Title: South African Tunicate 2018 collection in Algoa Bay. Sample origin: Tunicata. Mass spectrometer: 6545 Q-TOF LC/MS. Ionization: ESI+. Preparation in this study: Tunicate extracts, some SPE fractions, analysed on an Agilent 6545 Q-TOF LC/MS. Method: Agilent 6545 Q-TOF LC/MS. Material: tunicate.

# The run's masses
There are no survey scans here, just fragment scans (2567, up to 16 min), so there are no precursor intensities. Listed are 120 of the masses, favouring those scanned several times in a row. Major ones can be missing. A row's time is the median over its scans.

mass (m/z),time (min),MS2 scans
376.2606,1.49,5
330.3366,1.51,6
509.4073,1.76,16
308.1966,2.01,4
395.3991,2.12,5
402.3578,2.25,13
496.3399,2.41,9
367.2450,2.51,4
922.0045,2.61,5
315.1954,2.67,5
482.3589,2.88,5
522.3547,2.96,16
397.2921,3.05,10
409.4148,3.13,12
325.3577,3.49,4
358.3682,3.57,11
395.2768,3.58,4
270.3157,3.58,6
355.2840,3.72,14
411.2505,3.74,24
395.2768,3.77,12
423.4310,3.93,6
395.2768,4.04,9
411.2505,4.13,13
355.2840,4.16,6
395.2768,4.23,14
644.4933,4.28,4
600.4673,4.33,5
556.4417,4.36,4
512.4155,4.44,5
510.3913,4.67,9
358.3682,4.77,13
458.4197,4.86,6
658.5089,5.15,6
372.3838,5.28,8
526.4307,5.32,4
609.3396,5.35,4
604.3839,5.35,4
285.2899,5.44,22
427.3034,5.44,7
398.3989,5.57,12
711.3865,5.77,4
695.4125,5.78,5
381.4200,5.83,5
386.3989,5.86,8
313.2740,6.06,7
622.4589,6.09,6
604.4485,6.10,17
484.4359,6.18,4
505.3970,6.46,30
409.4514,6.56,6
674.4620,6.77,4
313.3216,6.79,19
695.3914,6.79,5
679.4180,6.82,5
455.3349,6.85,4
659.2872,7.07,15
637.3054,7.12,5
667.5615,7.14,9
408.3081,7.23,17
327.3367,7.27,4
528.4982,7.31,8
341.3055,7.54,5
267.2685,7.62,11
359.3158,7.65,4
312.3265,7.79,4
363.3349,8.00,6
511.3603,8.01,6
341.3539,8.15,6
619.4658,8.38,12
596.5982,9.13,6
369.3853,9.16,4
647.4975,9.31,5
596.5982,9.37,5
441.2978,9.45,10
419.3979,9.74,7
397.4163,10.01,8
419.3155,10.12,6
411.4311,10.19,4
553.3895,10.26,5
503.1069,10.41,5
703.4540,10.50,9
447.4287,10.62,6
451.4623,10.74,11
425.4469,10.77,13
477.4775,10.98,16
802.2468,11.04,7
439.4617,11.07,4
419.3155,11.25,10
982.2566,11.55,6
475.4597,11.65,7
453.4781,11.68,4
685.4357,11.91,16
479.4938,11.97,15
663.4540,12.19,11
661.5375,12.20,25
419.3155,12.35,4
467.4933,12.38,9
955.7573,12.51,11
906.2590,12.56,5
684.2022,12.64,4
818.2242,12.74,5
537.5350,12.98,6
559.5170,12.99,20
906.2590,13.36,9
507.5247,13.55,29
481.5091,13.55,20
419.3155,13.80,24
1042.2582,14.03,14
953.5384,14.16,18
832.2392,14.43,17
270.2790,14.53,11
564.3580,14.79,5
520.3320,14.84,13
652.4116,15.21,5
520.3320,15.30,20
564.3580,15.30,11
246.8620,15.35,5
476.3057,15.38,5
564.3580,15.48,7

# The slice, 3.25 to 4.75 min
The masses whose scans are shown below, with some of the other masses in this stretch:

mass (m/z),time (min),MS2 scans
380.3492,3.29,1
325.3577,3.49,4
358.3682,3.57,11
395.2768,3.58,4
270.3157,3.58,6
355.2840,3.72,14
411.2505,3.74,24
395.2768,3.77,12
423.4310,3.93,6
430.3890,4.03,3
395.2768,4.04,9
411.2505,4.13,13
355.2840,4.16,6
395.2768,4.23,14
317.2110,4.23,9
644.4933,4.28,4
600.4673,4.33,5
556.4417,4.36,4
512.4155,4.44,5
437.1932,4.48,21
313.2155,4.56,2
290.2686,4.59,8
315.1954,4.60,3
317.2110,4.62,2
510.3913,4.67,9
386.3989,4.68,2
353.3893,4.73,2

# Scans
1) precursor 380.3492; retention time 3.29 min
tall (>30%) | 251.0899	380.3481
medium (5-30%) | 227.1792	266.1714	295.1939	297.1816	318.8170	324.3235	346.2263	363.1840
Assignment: Ion formula probably C22H47NNaO2+. Another ion of the same compound would help confirm this. Some main peaks are unassigned, so the spectrum may be mixed.

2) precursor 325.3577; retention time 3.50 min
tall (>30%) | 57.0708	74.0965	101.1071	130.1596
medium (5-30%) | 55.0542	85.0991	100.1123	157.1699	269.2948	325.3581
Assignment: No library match. No formula scored well. Precursor loses C4H8 to 269.2948. Low-mass fragments fit 157.1699 C9H21N2+, 130.1596 C8H20N+, 101.1071 C5H13N2+, 100.1123 C6H14N+, 74.0965 C4H12N+, 55.0542 C4H7+.

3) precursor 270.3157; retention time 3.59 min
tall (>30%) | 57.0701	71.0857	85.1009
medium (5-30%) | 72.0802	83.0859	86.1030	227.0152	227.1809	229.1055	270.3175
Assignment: Composition C18H40N+; not identified further. Estimated probability 0.97. Likely class: Organonitrogen compounds. This scan alone may not settle the call.
Peak formulas, by exact mass: 270.3175 = precursor; 85.1009 = C6H13+; 83.0859 = C6H11+; 72.0802 = C4H10N+; 71.0857 = C5H11+; 57.0701 = C4H9+

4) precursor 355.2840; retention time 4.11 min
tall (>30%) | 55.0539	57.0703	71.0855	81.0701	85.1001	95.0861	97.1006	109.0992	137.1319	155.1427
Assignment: Composition C21H39O4+; not identified further. Estimated probability 1.00.
Peak formulas, by exact mass: 155.1427 = C10H19O+; 137.1319 = C10H17+; 97.1006 = C7H13+; 95.0861 = C7H11+; 85.1001 = C6H13+; 81.0701 = C6H9+; 71.0855 = C5H11+; 57.0703 = C4H9+; 55.0539 = C4H7+

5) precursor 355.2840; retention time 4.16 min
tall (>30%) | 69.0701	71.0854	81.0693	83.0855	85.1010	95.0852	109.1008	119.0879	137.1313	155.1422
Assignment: Composition C21H39O4+; not identified further. Estimated probability 0.93.
Peak formulas, by exact mass: 155.1422 = C10H19O+; 137.1313 = C10H17+; 109.1008 = C8H13+; 95.0852 = C7H11+; 85.1010 = C6H13+; 83.0855 = C6H11+; 81.0693 = C6H9+; 71.0854 = C5H11+; 69.0701 = C5H9+

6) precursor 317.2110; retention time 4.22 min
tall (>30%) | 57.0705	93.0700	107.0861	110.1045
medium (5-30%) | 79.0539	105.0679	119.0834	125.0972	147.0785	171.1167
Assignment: Composition C20H29O3+; not identified further. Estimated probability 0.99.
Ranked candidates for C20H28O3 [M+H]+: 0.23 Petasin, C=C(C)C1CC2(C)C(=CC1=O)CCC(OC(=O)C(C)=CC)C2C; 0.77 not listed
Peak formulas, by exact mass: 171.1167 = C13H15+; 107.0861 = C8H11+; 93.0700 = C7H9+; 79.0539 = C6H7+; 57.0705 = C4H9+

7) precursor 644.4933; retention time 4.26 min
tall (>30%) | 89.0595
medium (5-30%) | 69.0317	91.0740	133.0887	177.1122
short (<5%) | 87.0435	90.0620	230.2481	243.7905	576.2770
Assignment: Composition C32H70NO11+; not identified further. Estimated probability 0.92. Likely class: Organooxygen compounds.
Peak formulas, by exact mass: 177.1122 = C8H17O4+; 89.0595 = C4H9O2+

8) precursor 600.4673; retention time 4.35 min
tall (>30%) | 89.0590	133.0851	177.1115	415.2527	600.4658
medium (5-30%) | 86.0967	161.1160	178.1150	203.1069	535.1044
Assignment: [M+NH4]+ of C30H62O10; a weak lead is Polidocanol, CCCCCCCCCCCCOCCOCCOCCOCCOCCOCCOCCOCCOCCO or something close to it. Estimated probability 0.69. Likely class: Organooxygen compounds.
Peak formulas, by exact mass: 600.4658 = precursor; 415.2527 = C18H39O10+; 203.1069 = C13H15O2+; 177.1115 = C8H17O4+; 161.1160 = C8H17O3+; 133.0851 = C6H13O3+; 89.0590 = C4H9O2+

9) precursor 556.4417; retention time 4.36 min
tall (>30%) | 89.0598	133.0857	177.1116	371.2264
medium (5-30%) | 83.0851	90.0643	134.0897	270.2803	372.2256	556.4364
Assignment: [M+NH4]+ of C28H58O9; a weak lead is Octaethylene glycol monododecyl ether, CCCCCCCCCCCCOCCOCCOCCOCCOCCOCCOCCOCCO or something close to it. Estimated probability 0.50. Likely class: Organooxygen compounds.
Ranked candidates for C28H58O9 [M+NH4]+: 0.31 Octaethylene glycol monododecyl ether, CCCCCCCCCCCCOCCOCCOCCOCCOCCOCCOCCOCCO; 0.04 CCCCCCCCCCC(C)OCCOCCOCCOCCOCCOCCOCCOCCO (in silico); 0.03 CCCCCCCCCC(CC)OCCOCCOCCOCCOCCOCCOCCOCCO (in silico); 0.62 not listed
Peak formulas, by exact mass: 556.4364 = precursor; 371.2264 = C16H35O9+; 177.1116 = C8H17O4+; 133.0857 = C6H13O3+; 89.0598 = C4H9O2+; 83.0851 = C6H11+

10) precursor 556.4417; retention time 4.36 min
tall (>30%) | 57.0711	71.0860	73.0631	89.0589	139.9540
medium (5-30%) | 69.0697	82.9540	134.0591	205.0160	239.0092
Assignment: Composition C28H62NO9+; not identified further. Estimated probability 1.00. Likely class: Organooxygen compounds.
Peak formulas, by exact mass: 89.0589 = C4H9O2+; 71.0860 = C5H11+; 69.0697 = C5H9+

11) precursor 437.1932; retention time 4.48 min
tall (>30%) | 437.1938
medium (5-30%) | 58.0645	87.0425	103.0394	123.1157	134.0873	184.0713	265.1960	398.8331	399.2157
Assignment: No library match. No formula scored well. Low-mass fragments fit 103.0394 C4H7O3+, 58.0645 C3H8N+.

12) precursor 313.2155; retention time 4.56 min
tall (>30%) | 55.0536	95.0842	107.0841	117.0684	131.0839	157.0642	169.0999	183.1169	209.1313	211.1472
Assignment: Composition C21H29O2+; not identified further.

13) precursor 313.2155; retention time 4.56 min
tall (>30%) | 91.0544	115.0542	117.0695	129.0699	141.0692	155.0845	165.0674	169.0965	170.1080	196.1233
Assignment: Likely formula C21H28O2 ([M+H]+, ion C21H29O2+). Estimated probability 0.72.
Peak formulas, by exact mass: 196.1233 = C15H16+•; 170.1080 = C13H14+•; 155.0845 = C12H11+; 141.0692 = C11H9+; 129.0699 = C10H9+; 117.0695 = C9H9+; 115.0542 = C9H7+; 91.0544 = C7H7+

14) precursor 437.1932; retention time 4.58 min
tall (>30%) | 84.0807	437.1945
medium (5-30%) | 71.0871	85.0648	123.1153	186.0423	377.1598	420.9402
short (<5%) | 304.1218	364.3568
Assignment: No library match. No formula scored well. Low-mass fragments fit 85.0648 C5H9O+, 84.0807 C5H10N+. Possible markers: 84.0807 (lysine or pipecolate immonium).

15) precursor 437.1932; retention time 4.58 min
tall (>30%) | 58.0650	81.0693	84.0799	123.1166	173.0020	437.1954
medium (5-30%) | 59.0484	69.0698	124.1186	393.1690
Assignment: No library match. No formula scored well. Low-mass fragments fit 123.1166 C9H15+, 84.0799 C5H10N+, 81.0693 C6H9+, 69.0698 C5H9+, 59.0484 C3H7O+, 58.0650 C3H8N+. Possible markers: 84.0799 (lysine or pipecolate immonium).

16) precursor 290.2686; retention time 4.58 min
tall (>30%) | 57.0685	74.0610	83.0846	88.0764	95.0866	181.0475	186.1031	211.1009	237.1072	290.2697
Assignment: Composition C16H36NO3+; not identified further.

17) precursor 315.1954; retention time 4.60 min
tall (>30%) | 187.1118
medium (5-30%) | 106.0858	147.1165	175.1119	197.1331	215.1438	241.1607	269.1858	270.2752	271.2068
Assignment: Likely formula C20H26O3 ([M+H]+, ion C20H27O3+).

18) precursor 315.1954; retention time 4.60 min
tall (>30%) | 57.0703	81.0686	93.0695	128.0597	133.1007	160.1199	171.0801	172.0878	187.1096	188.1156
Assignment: Composition C20H27O3+; not identified further.

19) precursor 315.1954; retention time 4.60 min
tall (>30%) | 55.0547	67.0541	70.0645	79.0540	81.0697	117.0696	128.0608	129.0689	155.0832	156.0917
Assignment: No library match. No formula scored well. Low-mass fragments fit 129.0689 C10H9+, 117.0696 C9H9+, 81.0697 C6H9+, 79.0540 C6H7+, 70.0645 C4H8N+, 67.0541 C5H7+, 55.0547 C4H7+. Possible markers: 70.0645 (proline immonium).

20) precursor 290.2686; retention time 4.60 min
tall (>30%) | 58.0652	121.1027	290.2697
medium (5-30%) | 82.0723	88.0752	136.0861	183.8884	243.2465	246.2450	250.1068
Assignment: Ion formula probably C16H36NO3+.

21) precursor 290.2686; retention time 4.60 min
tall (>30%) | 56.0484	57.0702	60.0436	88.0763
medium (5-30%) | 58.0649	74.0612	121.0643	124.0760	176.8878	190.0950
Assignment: Composition C16H36NO3+; not identified further. Estimated probability 0.97. Likely class: Organonitrogen compounds.
Peak formulas, by exact mass: 88.0763 = C4H10NO+; 60.0436 = C2H6NO+; 58.0649 = C3H8N+; 57.0702 = C4H9+; 56.0484 = C3H6N+

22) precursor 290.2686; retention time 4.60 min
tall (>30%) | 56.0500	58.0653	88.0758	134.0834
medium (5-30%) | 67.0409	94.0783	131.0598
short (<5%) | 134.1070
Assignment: Ion formula probably C16H36NO3+. Estimated probability 0.78.
Peak formulas, by exact mass: 88.0758 = C4H10NO+; 58.0653 = C3H8N+; 56.0500 = C3H6N+

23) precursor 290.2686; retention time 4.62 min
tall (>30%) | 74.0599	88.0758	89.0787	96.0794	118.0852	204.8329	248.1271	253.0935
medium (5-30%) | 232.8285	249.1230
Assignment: Likely formula C16H35NO3 ([M+H]+, ion C16H36NO3+). Some main peaks are unassigned, so the spectrum may be mixed.

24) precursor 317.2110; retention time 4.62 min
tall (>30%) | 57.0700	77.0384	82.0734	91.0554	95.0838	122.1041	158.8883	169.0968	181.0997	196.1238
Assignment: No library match. No formula scored well. Low-mass fragments fit 77.0384 C6H5+, 57.0700 C4H9+.

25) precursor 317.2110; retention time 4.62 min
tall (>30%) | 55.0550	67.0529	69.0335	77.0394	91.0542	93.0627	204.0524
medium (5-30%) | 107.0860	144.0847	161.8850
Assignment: Composition C20H29O3+; not identified further.

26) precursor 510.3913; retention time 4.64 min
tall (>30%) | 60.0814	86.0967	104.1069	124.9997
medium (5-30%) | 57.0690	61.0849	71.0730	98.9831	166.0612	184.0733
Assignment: Likely formula C26H56NO6P ([M+H]+, ion C26H57NO6P+). Estimated probability 0.87.
Peak formulas, by exact mass: 184.0733 = C5H15NO4P+; 124.9997 = C2H6O4P+; 104.1069 = C5H14NO+; 98.9831 = H4O4P+; 86.0967 = C5H12N+; 60.0814 = C3H10N+; 57.0690 = C4H9+

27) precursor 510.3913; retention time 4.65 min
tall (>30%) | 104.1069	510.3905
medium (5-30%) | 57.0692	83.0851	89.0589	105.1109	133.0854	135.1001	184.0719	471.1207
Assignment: Likely formula C26H56NO6P ([M+H]+, ion C26H57NO6P+). Estimated probability 0.91. Likely class: Glycerophospholipids.
Peak formulas, by exact mass: 510.3905 = precursor; 104.1069 = C5H14NO+; 83.0851 = C6H11+; 57.0692 = C4H9+

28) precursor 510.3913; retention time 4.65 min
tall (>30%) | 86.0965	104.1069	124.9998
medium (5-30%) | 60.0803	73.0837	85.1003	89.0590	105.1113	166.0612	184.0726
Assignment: Likely formula C26H56NO6P ([M+H]+, ion C26H57NO6P+). Estimated probability 0.86. Likely class: Glycerophospholipids.
Peak formulas, by exact mass: 184.0726 = C5H15NO4P+; 166.0612 = C9H10O3+•; 124.9998 = C2H6O4P+; 104.1069 = C5H14NO+; 86.0965 = C5H12N+; 85.1003 = C6H13+; 60.0803 = C3H10N+

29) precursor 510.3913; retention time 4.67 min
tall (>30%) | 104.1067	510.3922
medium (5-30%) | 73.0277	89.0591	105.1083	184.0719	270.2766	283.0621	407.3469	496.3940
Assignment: Likely formula C26H56NO6P ([M+H]+, ion C26H57NO6P+). This scan alone may not settle the call. Estimated probability 0.88.
Peak formulas, by exact mass: 510.3922 = precursor; 104.1067 = C5H14NO+; 73.0277 = C3H5O2+

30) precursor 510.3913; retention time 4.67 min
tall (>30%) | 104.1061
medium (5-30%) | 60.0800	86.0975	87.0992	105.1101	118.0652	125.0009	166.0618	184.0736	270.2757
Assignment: Likely formula C26H56NO6P ([M+H]+, ion C26H57NO6P+). Estimated probability 0.86. Likely class: Glycerophospholipids.
Peak formulas, by exact mass: 184.0736 = C5H15NO4P+; 166.0618 = C5H13NO3P+; 118.0652 = C8H8N+; 104.1061 = C5H14NO+; 60.0800 = C3H10N+

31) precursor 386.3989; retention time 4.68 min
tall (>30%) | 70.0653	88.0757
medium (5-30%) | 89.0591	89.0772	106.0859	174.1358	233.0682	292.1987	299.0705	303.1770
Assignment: Likely formula C24H51NO2 ([M+H]+, ion C24H52NO2+). Estimated probability 0.81.
Ranked candidates for C24H51NO2 [M+H]+: 0.37 2-[2-hydroxyethyl(icosyl)amino]ethanol, CCCCCCCCCCCCCCCCCCCCN(CCO)CCO; 0.63 not listed
Peak formulas, by exact mass: 106.0859 = C4H12NO2+; 88.0757 = C4H10NO+; 70.0653 = C4H8N+

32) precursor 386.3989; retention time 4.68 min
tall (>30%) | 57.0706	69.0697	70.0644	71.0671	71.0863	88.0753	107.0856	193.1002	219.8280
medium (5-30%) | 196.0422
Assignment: [M+H]+ of C24H51NO2; a weak lead is 2-[2-hydroxyethyl(icosyl)amino]ethanol, CCCCCCCCCCCCCCCCCCCCN(CCO)CCO or something close to it. This scan alone may not settle the call. Estimated probability 0.65.
Peak formulas, by exact mass: 107.0856 = C8H11+; 88.0753 = C4H10NO+; 71.0863 = C5H11+; 70.0644 = C4H8N+; 69.0697 = C5H9+; 57.0706 = C4H9+

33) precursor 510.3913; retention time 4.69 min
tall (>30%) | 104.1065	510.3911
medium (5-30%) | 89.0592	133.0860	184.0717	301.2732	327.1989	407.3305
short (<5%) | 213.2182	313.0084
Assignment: Likely formula C26H56NO6P ([M+H]+, ion C26H57NO6P+). Estimated probability 0.89. Likely class: Glycerophospholipids.
Peak formulas, by exact mass: 510.3911 = precursor; 301.2732 = C18H37O3+; 104.1065 = C5H14NO+

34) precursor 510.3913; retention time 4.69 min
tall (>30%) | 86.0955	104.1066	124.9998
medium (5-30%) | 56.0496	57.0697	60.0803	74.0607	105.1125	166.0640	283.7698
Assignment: Likely formula C26H56NO6P ([M+H]+, ion C26H57NO6P+). Estimated probability 0.85. Likely class: Glycerophospholipids.
Peak formulas, by exact mass: 124.9998 = C2H6O4P+; 104.1066 = C5H14NO+; 86.0955 = C5H12N+; 74.0607 = C3H8NO+; 60.0803 = C3H10N+; 57.0697 = C4H9+; 56.0496 = C3H6N+

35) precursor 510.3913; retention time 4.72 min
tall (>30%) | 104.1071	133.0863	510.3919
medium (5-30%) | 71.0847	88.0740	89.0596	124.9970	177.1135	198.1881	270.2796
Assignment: Likely formula C26H56NO6P ([M+H]+, ion C26H57NO6P+). Estimated probability 0.96. Likely class: Glycerophospholipids.
Peak formulas, by exact mass: 510.3919 = precursor; 270.2796 = C17H36NO+; 104.1071 = C5H14NO+; 71.0847 = C5H11+

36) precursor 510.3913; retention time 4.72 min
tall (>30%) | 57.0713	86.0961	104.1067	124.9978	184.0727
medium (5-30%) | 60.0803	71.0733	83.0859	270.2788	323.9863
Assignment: Likely formula C26H56NO6P ([M+H]+, ion C26H57NO6P+). Estimated probability 0.86. Likely class: Glycerophospholipids.
Peak formulas, by exact mass: 270.2788 = C17H36NO+; 184.0727 = C5H15NO4P+; 104.1067 = C5H14NO+; 86.0961 = C5H12N+; 83.0859 = C6H11+; 60.0803 = C3H10N+

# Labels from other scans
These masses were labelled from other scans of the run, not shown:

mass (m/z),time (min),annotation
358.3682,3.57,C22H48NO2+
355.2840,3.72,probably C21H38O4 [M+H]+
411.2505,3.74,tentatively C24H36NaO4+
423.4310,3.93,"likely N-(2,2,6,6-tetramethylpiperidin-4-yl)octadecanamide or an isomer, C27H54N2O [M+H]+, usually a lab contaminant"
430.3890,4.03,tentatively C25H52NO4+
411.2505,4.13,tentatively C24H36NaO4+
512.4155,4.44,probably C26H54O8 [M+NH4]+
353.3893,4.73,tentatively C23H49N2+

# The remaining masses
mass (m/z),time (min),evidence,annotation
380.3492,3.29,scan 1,tentatively C22H47NNaO2+ (the spectrum may be mixed)
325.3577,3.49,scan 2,no label
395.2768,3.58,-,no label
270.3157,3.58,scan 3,probably C18H40N+
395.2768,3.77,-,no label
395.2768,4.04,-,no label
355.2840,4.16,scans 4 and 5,C21H39O4+
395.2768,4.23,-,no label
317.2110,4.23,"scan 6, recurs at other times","C20H29O3+ (perhaps background, or a peak's tail)"
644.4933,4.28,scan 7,C32H70NO11+
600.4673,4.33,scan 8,"tentatively Polidocanol or an isomer, C30H62O10 [M+NH4]+, usually a lab contaminant"
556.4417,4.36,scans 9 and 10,"tentatively Octaethylene glycol monododecyl ether or an isomer, C28H58O9 [M+NH4]+, usually a lab contaminant"
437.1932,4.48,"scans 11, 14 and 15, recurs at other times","no label (perhaps background, or a peak's tail)"
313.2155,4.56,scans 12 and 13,probably C21H28O2 [M+H]+
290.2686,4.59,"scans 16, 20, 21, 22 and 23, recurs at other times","probably C16H35NO3 [M+H]+ (the spectrum may be mixed) (perhaps background, or a peak's tail)"
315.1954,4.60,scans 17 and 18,probably C20H26O3 [M+H]+
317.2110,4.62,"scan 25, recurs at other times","probably C20H29O3+ (perhaps background, or a peak's tail)"
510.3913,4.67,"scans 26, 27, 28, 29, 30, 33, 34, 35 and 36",probably C26H56NO6P [M+H]+
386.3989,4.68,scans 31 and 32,"tentatively 2-[2-hydroxyethyl(icosyl)amino]ethanol or an isomer, C24H51NO2 [M+H]+"